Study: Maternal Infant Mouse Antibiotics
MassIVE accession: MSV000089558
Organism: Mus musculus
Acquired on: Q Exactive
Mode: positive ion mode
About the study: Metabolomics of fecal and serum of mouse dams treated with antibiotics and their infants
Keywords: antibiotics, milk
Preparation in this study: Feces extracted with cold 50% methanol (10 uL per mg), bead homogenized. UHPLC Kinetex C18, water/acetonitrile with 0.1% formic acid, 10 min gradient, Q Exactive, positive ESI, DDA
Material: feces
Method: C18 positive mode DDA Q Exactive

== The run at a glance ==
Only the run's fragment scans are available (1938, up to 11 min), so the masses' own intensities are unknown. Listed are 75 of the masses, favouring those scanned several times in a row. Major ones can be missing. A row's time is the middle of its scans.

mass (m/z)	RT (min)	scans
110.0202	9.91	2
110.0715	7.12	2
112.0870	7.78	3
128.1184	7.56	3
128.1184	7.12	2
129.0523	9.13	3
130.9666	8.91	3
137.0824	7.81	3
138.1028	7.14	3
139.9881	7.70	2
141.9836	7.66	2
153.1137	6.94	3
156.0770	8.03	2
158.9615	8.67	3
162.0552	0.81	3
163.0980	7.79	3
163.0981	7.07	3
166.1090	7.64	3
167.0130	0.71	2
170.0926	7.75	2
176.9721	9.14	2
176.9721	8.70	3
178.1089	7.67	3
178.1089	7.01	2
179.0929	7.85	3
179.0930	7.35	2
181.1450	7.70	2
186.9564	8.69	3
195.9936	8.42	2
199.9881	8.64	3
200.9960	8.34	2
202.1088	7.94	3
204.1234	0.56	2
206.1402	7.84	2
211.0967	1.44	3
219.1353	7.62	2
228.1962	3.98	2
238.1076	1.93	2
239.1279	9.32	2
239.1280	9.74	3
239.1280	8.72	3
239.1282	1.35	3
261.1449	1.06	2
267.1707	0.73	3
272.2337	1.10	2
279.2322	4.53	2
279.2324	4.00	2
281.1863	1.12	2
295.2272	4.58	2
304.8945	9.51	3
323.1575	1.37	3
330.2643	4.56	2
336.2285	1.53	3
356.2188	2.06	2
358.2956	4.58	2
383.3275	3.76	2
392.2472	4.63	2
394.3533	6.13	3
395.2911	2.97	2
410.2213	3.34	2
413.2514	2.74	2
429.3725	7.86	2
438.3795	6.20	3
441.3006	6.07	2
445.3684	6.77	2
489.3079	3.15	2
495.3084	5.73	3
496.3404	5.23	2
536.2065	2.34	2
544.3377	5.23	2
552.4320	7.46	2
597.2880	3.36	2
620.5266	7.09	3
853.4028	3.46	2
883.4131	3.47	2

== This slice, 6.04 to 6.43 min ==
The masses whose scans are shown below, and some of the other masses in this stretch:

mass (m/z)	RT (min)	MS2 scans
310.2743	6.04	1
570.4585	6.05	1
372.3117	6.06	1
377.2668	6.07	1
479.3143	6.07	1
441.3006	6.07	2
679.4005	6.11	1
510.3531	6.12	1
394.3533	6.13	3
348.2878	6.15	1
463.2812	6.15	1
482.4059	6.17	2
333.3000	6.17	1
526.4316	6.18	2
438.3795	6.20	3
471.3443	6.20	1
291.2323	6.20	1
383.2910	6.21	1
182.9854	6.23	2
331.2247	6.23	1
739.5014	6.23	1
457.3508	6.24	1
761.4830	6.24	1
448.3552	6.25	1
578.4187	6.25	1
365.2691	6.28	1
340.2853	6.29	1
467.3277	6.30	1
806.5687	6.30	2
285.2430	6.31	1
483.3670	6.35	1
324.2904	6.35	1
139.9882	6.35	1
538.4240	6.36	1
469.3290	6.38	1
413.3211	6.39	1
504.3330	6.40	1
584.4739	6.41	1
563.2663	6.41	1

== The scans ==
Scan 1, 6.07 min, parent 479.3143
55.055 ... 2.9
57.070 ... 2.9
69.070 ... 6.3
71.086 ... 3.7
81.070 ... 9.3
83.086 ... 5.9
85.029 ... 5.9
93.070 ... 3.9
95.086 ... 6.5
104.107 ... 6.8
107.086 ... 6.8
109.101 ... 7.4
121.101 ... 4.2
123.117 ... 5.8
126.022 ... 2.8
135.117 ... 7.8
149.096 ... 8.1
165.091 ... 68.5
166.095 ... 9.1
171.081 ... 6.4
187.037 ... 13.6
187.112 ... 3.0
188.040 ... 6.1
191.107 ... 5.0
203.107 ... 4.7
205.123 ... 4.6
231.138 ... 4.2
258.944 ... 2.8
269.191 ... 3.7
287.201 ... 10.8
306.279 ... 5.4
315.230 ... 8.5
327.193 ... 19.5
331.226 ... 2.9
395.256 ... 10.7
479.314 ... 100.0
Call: Ion C29H44NaO4+, likely [M+Na]+ of C29H44O4; structure open. Estimated probability 0.91.
Annotated peaks: 479.314 = C29H44NaO4+ (precursor); 395.256 = C24H36NaO3+; 331.226 = C19H32NaO3+; 327.193 = C19H28NaO3+; 315.230 = C19H32NaO2+; 287.201 = C19H27O2+; 269.191 = C19H25O+; 231.138 = C15H19O2+; 205.123 = C13H17O2+; 203.107 = C13H15O2+; 191.107 = C12H15O2+; 187.112 = C13H15O+; 187.037 = C9H8NaO3+; 171.081 = C12H11O+; 165.091 = C10H13O2+; 149.096 = C10H13O+; 135.117 = C10H15+; 123.117 = C9H15+; 121.101 = C9H13+; 109.101 = C8H13+; 107.086 = C8H11+; 95.086 = C7H11+; 93.070 = C7H9+; 85.029 = C4H5O2+; 83.086 = C6H11+; 81.070 = C6H9+; 71.086 = C5H11+; 69.070 = C5H9+; 57.070 = C4H9+; 55.055 = C4H7+

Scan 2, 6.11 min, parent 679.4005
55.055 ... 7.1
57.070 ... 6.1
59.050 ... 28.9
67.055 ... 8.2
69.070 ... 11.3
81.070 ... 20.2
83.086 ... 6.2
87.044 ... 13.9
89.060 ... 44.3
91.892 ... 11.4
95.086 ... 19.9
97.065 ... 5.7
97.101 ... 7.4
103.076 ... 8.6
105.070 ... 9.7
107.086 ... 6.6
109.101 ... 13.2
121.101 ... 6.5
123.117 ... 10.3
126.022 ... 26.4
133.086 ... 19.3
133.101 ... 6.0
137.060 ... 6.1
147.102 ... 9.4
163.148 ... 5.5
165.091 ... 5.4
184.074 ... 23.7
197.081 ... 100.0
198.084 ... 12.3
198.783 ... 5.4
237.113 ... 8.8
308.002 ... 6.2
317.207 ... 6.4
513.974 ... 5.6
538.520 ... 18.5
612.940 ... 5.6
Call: Tentative composition C36H59N2O8S+. Estimated probability 0.52.
Annotated peaks: 317.207 = C15H29N2O5+; 237.113 = C13H17O4+; 197.081 = C10H13O4+; 165.091 = C10H13O2+; 163.148 = C12H19+; 147.102 = C7H15O3+; 137.060 = C8H9O2+; 133.101 = C10H13+; 126.022 = C2H8NO3S+; 123.117 = C9H15+; 121.101 = C9H13+; 109.101 = C8H13+; 107.086 = C8H11+; 105.070 = C8H9+; 103.076 = C5H11O2+; 97.101 = C7H13+; 97.065 = C6H9O+; 95.086 = C7H11+; 87.044 = C4H7O2+; 83.086 = C6H11+; 81.070 = C6H9+; 69.070 = C5H9+; 67.055 = C5H7+; 59.050 = C3H7O+; 57.070 = C4H9+; 55.055 = C4H7+

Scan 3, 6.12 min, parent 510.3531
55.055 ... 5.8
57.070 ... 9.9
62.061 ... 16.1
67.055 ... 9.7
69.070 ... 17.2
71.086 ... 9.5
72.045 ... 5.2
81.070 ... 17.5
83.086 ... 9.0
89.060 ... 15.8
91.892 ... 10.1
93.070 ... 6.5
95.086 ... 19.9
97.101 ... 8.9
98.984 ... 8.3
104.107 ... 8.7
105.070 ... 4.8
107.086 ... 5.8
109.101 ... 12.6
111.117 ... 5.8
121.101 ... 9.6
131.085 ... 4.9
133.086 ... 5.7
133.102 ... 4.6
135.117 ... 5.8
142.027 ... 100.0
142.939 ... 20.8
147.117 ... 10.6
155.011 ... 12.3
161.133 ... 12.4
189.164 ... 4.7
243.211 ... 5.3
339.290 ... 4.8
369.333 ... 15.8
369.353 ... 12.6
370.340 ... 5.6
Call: Precursor loses C2H8NO4P to 369.333. Low-mass fragments fit 161.133 C12H17+, 147.117 C11H15+, 135.117 C10H15+, 133.086 C6H13O3+, 121.101 C9H13+, 111.117 C8H15+, 109.101 C8H13+, 107.086 C8H11+, 104.107 C5H14NO+, 97.101 C7H13+, 95.086 C7H11+, 93.070 C7H9+, 89.060 C4H9O2+, 83.086 C6H11+, 81.070 C6H9+, 72.045 C3H6NO+, 71.086 C5H11+, 69.070 C5H9+, 67.055 C5H7+, 62.061 C2H8NO+, 57.070 C4H9+, 55.055 C4H7+.

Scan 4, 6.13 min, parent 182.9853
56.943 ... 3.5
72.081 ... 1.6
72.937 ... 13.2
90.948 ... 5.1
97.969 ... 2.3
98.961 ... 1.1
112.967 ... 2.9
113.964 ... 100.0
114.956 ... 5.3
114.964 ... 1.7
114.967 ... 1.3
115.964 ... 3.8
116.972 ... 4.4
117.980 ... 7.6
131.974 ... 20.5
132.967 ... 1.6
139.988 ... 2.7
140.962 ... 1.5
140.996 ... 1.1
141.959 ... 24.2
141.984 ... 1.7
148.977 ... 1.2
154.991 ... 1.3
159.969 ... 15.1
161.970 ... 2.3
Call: Reads as inorganic or metal-containing ion. Estimated probability 0.80.

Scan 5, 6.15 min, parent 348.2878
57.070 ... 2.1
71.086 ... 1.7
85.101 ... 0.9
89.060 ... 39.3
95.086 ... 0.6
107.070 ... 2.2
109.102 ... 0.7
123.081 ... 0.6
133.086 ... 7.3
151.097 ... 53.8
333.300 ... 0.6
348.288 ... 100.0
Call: Low-mass fragments fit 151.097 C6H15O4+, 133.086 C6H13O3+, 89.060 C4H9O2+.

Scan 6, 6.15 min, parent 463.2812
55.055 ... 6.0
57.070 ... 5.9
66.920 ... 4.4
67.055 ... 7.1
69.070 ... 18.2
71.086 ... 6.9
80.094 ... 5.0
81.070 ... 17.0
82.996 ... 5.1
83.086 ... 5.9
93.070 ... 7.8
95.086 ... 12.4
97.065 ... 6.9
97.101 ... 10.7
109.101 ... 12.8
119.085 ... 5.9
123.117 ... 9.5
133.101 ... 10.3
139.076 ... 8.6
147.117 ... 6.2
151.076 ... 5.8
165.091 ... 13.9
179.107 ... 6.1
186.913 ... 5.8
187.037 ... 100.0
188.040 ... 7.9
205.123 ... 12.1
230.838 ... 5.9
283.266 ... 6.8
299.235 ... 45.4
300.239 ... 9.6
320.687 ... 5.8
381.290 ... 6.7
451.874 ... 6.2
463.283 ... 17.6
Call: Tentative composition C28H40NaO4+. Estimated probability 0.59.
Annotated peaks: 463.283 = C28H40NaO4+ (precursor); 299.235 = C19H32NaO+; 205.123 = C13H17O2+; 187.037 = C9H8NaO3+; 179.107 = C11H15O2+; 165.091 = C10H13O2+; 151.076 = C9H11O2+; 147.117 = C11H15+; 139.076 = C8H11O2+; 133.101 = C10H13+; 123.117 = C9H15+; 119.085 = C9H11+; 109.101 = C8H13+; 97.101 = C7H13+; 97.065 = C6H9O+; 95.086 = C7H11+; 93.070 = C7H9+; 83.086 = C6H11+; 81.070 = C6H9+; 71.086 = C5H11+; 69.070 = C5H9+; 67.055 = C5H7+; 57.070 = C4H9+; 55.055 = C4H7+

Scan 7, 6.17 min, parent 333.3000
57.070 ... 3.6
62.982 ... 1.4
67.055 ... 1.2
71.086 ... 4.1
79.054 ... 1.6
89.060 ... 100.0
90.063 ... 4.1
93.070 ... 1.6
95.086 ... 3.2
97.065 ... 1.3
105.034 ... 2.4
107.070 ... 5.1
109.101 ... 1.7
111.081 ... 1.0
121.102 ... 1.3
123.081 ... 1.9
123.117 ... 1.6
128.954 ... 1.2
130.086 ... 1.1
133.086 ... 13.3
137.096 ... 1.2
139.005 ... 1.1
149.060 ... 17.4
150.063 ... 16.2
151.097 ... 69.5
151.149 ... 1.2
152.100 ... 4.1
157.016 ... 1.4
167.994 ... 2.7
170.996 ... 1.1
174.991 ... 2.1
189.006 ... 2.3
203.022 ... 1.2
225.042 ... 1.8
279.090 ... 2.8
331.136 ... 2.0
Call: Tentatively 2-[2-(2-tridecoxyethoxy)ethoxy]ethanol, CCCCCCCCCCCCCOCCOCCOCCO or a related isomer (C19H40O4, [M+H]+). Estimated probability 0.64. Likely class: Organooxygen compounds.
Annotated peaks: 151.097 = C6H15O4+; 107.070 = C4H11O3+; 71.086 = C5H11+

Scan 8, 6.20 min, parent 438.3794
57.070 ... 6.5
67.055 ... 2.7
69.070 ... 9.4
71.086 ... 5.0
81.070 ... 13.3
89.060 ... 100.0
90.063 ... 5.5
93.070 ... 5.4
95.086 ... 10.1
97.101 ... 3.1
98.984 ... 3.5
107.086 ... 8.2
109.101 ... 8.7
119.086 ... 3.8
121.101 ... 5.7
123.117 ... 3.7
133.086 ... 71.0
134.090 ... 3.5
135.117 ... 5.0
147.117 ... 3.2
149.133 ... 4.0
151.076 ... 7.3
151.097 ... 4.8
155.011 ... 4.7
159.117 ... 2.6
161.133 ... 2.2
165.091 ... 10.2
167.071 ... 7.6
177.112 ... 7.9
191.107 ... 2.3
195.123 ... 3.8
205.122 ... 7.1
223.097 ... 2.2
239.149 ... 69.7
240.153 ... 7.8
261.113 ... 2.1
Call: Ion C23H52NO6+, likely [M+NH4]+ of C23H48O6; structure open. Estimated probability 0.86. Likely class: Organooxygen compounds.
Chance of each structure for C23H48O6 [M+NH4]+: 2-[2-[2-[2-(2-tridecoxyethoxy)ethoxy]ethoxy]ethoxy]ethanol, CCCCCCCCCCCCCOCCOCCOCCOCCOCCO: 13%; CCCCCCCCCCCC(C)OCCOCCOCCOCCOCCO (in silico): 8%; CCCCCCCC(CCCCC)OCCOCCOCCOCCOCCO: 3%; something else: 76%
Annotated peaks: 239.149 = C10H23O6+; 165.091 = C10H13O2+; 151.097 = C6H15O4+; 151.076 = C9H11O2+; 135.117 = C10H15+; 121.101 = C9H13+; 109.101 = C8H13+; 107.086 = C8H11+; 95.086 = C7H11+; 93.070 = C7H9+; 81.070 = C6H9+; 71.086 = C5H11+; 69.070 = C5H9+; 57.070 = C4H9+

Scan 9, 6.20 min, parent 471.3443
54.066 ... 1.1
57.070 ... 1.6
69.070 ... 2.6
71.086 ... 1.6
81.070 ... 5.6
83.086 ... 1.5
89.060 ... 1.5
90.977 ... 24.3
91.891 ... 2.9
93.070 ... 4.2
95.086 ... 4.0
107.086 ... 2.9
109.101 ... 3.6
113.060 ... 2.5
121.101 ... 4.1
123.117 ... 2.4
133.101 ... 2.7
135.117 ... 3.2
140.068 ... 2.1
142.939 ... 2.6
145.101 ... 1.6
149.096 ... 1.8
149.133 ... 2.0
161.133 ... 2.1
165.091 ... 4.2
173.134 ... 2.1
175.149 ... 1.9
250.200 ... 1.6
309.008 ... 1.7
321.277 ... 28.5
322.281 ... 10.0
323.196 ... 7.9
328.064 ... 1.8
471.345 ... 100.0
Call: Tentative composition C28H48NaO4+. A better scan would help confirm this. Estimated probability 0.71.
Annotated peaks: 471.345 = C28H48NaO4+ (precursor); 321.277 = C19H38NaO2+; 175.149 = C13H19+; 173.134 = C13H17+; 165.091 = C10H13O2+; 161.133 = C12H17+; 149.133 = C11H17+; 149.096 = C10H13O+; 145.101 = C11H13+; 135.117 = C10H15+; 133.101 = C10H13+; 123.117 = C9H15+; 121.101 = C9H13+; 113.060 = C6H9O2+; 109.101 = C8H13+; 107.086 = C8H11+; 95.086 = C7H11+; 93.070 = C7H9+; 83.086 = C6H11+; 81.070 = C6H9+; 71.086 = C5H11+; 69.070 = C5H9+; 57.070 = C4H9+

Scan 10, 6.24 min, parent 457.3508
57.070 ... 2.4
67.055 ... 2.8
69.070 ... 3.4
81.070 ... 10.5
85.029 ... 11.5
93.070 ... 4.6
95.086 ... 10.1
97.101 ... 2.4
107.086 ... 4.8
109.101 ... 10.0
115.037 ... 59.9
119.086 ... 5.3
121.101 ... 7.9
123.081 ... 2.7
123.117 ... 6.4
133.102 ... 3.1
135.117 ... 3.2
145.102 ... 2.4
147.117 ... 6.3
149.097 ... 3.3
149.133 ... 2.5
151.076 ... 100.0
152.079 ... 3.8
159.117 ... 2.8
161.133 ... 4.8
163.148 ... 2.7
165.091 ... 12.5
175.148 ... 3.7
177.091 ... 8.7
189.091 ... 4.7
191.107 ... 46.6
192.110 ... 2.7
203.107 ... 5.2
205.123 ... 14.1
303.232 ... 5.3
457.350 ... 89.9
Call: Tentative composition C24H50NaO6+. Another ion of the same compound would help confirm this. Estimated probability 0.58.
Annotated peaks: 457.350 = C24H50NaO6+ (precursor); 165.091 = C10H13O2+; 161.133 = C12H17+; 151.076 = C9H11O2+; 147.117 = C11H15+; 123.117 = C9H15+; 121.101 = C9H13+; 119.086 = C9H11+; 115.037 = C3H8NaO3+; 109.101 = C8H13+; 107.086 = C8H11+; 95.086 = C7H11+; 93.070 = C7H9+; 85.029 = C4H5O2+; 81.070 = C6H9+

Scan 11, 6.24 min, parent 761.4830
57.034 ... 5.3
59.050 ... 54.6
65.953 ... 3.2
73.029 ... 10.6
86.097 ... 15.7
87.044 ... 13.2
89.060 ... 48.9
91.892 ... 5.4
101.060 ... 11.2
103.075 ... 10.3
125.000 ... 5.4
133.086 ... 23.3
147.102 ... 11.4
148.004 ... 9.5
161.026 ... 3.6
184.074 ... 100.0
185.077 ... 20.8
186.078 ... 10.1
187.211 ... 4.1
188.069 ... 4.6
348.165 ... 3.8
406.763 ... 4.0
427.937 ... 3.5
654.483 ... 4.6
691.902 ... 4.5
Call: Low-mass fragments fit 147.102 C7H15O3+, 133.086 C6H13O3+, 103.075 C5H11O2+, 101.060 C5H9O2+, 89.060 C4H9O2+, 87.044 C4H7O2+, 86.097 C5H12N+, 73.029 C3H5O2+, 59.050 C3H7O+, 57.034 C3H5O+.

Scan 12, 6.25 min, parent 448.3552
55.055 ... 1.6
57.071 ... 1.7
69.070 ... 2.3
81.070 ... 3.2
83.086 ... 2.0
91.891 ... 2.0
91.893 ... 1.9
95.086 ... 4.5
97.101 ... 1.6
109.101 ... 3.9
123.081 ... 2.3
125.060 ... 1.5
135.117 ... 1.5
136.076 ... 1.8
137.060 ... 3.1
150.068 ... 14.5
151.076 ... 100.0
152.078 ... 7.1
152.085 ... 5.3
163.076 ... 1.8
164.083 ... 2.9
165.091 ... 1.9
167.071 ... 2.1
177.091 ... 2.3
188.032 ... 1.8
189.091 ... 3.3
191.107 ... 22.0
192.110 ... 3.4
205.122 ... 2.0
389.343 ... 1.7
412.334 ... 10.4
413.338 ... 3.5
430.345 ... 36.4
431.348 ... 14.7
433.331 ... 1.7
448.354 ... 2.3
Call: Precursor loses H2O to 430.345, 2 H2O to 412.334. Low-mass fragments fit 151.076 C9H11O2+. Formula candidates: C24H51NO4P+, score 0.45; C26H46N3O3+, score 0.10.

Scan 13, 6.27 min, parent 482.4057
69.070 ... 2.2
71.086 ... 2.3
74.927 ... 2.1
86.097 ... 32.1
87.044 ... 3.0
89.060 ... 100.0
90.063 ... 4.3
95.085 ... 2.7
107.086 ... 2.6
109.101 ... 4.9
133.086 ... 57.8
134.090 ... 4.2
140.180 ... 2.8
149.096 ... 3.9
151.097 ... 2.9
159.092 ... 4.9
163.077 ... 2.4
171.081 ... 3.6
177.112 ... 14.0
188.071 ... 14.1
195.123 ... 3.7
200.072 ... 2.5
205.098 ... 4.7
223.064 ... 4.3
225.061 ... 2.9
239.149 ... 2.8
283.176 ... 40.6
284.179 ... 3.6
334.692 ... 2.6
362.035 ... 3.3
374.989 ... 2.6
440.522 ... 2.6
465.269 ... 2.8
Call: Tentative composition C25H56NO7+. Estimated probability 0.85.
Annotated peaks: 283.176 = C12H27O7+; 109.101 = C8H13+

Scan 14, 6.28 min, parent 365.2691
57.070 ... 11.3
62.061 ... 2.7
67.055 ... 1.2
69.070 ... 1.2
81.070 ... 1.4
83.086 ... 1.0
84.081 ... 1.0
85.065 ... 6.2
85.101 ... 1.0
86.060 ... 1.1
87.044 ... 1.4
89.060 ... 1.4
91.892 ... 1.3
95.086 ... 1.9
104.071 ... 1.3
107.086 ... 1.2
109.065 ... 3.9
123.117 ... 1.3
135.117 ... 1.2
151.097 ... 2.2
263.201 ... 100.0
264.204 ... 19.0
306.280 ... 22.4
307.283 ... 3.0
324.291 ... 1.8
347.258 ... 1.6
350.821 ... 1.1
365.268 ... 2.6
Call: Ion C22H37O4+, likely [M+H]+ of C22H36O4; structure open. Estimated probability 0.83.
Annotated peaks: 365.268 = C22H37O4+ (precursor); 263.201 = C17H27O2+; 85.065 = C5H9O+; 57.070 = C4H9+

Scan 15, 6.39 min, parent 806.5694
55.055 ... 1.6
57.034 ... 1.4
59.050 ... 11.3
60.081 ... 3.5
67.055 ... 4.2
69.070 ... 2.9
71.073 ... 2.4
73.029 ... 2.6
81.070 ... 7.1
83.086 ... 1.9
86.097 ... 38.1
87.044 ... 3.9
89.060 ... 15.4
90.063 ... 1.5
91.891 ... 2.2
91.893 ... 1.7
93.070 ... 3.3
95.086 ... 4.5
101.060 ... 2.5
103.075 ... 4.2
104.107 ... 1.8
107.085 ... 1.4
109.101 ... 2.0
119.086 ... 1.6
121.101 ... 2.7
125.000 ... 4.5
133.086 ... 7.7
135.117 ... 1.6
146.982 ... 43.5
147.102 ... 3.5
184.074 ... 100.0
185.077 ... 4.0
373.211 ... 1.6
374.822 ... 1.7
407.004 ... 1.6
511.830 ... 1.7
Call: Probably PC 38:6, C46H80NO8P, as [M+H]+. A better scan would help confirm this. Estimated probability 0.76.
Annotated peaks: 184.074 = C5H15NO4P+; 125.000 = C2H6O4P+; 103.075 = C5H11O2+; 95.086 = C7H11+; 86.097 = C5H12N+; 81.070 = C6H9+; 67.055 = C5H7+; 59.050 = C3H7O+

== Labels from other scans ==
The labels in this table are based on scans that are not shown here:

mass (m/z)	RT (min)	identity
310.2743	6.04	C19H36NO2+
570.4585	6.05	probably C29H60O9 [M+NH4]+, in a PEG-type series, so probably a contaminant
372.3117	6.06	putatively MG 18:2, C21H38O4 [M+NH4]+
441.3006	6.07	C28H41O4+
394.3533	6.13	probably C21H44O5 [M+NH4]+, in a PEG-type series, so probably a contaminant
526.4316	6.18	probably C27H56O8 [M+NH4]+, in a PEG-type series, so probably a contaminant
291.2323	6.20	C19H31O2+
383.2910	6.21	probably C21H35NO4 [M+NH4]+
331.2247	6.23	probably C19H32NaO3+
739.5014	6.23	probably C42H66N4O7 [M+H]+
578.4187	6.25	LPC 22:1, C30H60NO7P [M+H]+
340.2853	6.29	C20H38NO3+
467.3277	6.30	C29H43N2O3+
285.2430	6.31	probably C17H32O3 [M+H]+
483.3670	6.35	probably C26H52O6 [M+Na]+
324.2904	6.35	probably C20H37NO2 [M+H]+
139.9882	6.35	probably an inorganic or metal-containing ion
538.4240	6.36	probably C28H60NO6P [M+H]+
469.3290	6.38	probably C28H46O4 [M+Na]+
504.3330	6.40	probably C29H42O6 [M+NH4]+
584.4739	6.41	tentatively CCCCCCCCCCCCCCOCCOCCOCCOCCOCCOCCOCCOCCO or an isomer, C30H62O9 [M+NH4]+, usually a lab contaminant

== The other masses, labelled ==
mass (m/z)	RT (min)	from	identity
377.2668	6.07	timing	probably [M+Na]+ of the molecule that gives 372.3117 (putatively MG 18:2)
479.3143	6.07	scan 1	probably C29H44O4 [M+Na]+
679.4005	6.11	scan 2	tentatively C36H59N2O8S+
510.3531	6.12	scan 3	unknown
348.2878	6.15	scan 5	unknown
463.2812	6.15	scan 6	tentatively C28H40NaO4+
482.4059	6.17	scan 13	tentatively C25H56NO7+, in a PEG-type series, so probably a contaminant
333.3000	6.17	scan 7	tentatively 2-[2-(2-tridecoxyethoxy)ethoxy]ethanol or an isomer, C19H40O4 [M+H]+, usually a lab contaminant
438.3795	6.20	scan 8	probably C23H48O6 [M+NH4]+, in a PEG-type series, so probably a contaminant
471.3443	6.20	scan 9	tentatively C28H48NaO4+
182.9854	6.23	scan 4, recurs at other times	probably an inorganic or metal-containing ion (perhaps background, or a peak's tail)
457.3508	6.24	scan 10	tentatively C24H50NaO6+
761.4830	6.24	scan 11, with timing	probably [M+Na]+ of the molecule that gives 739.5014 (C42H66N4O7)
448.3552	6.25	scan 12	unknown
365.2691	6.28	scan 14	probably C22H36O4 [M+H]+
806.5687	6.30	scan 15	likely PC 38:6, C46H80NO8P [M+H]+
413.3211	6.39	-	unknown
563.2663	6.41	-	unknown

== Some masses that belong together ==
- At 6.06 min, 2 masses probably come from one molecule, putatively MG 18:2 (C21H38O4): 372.3117 [M+NH4]+ and 377.2668 [M+Na]+.
- At 6.23 min, 2 masses probably come from one molecule, C42H66N4O7: 739.5014 [M+H]+ and 761.4830 [M+Na]+.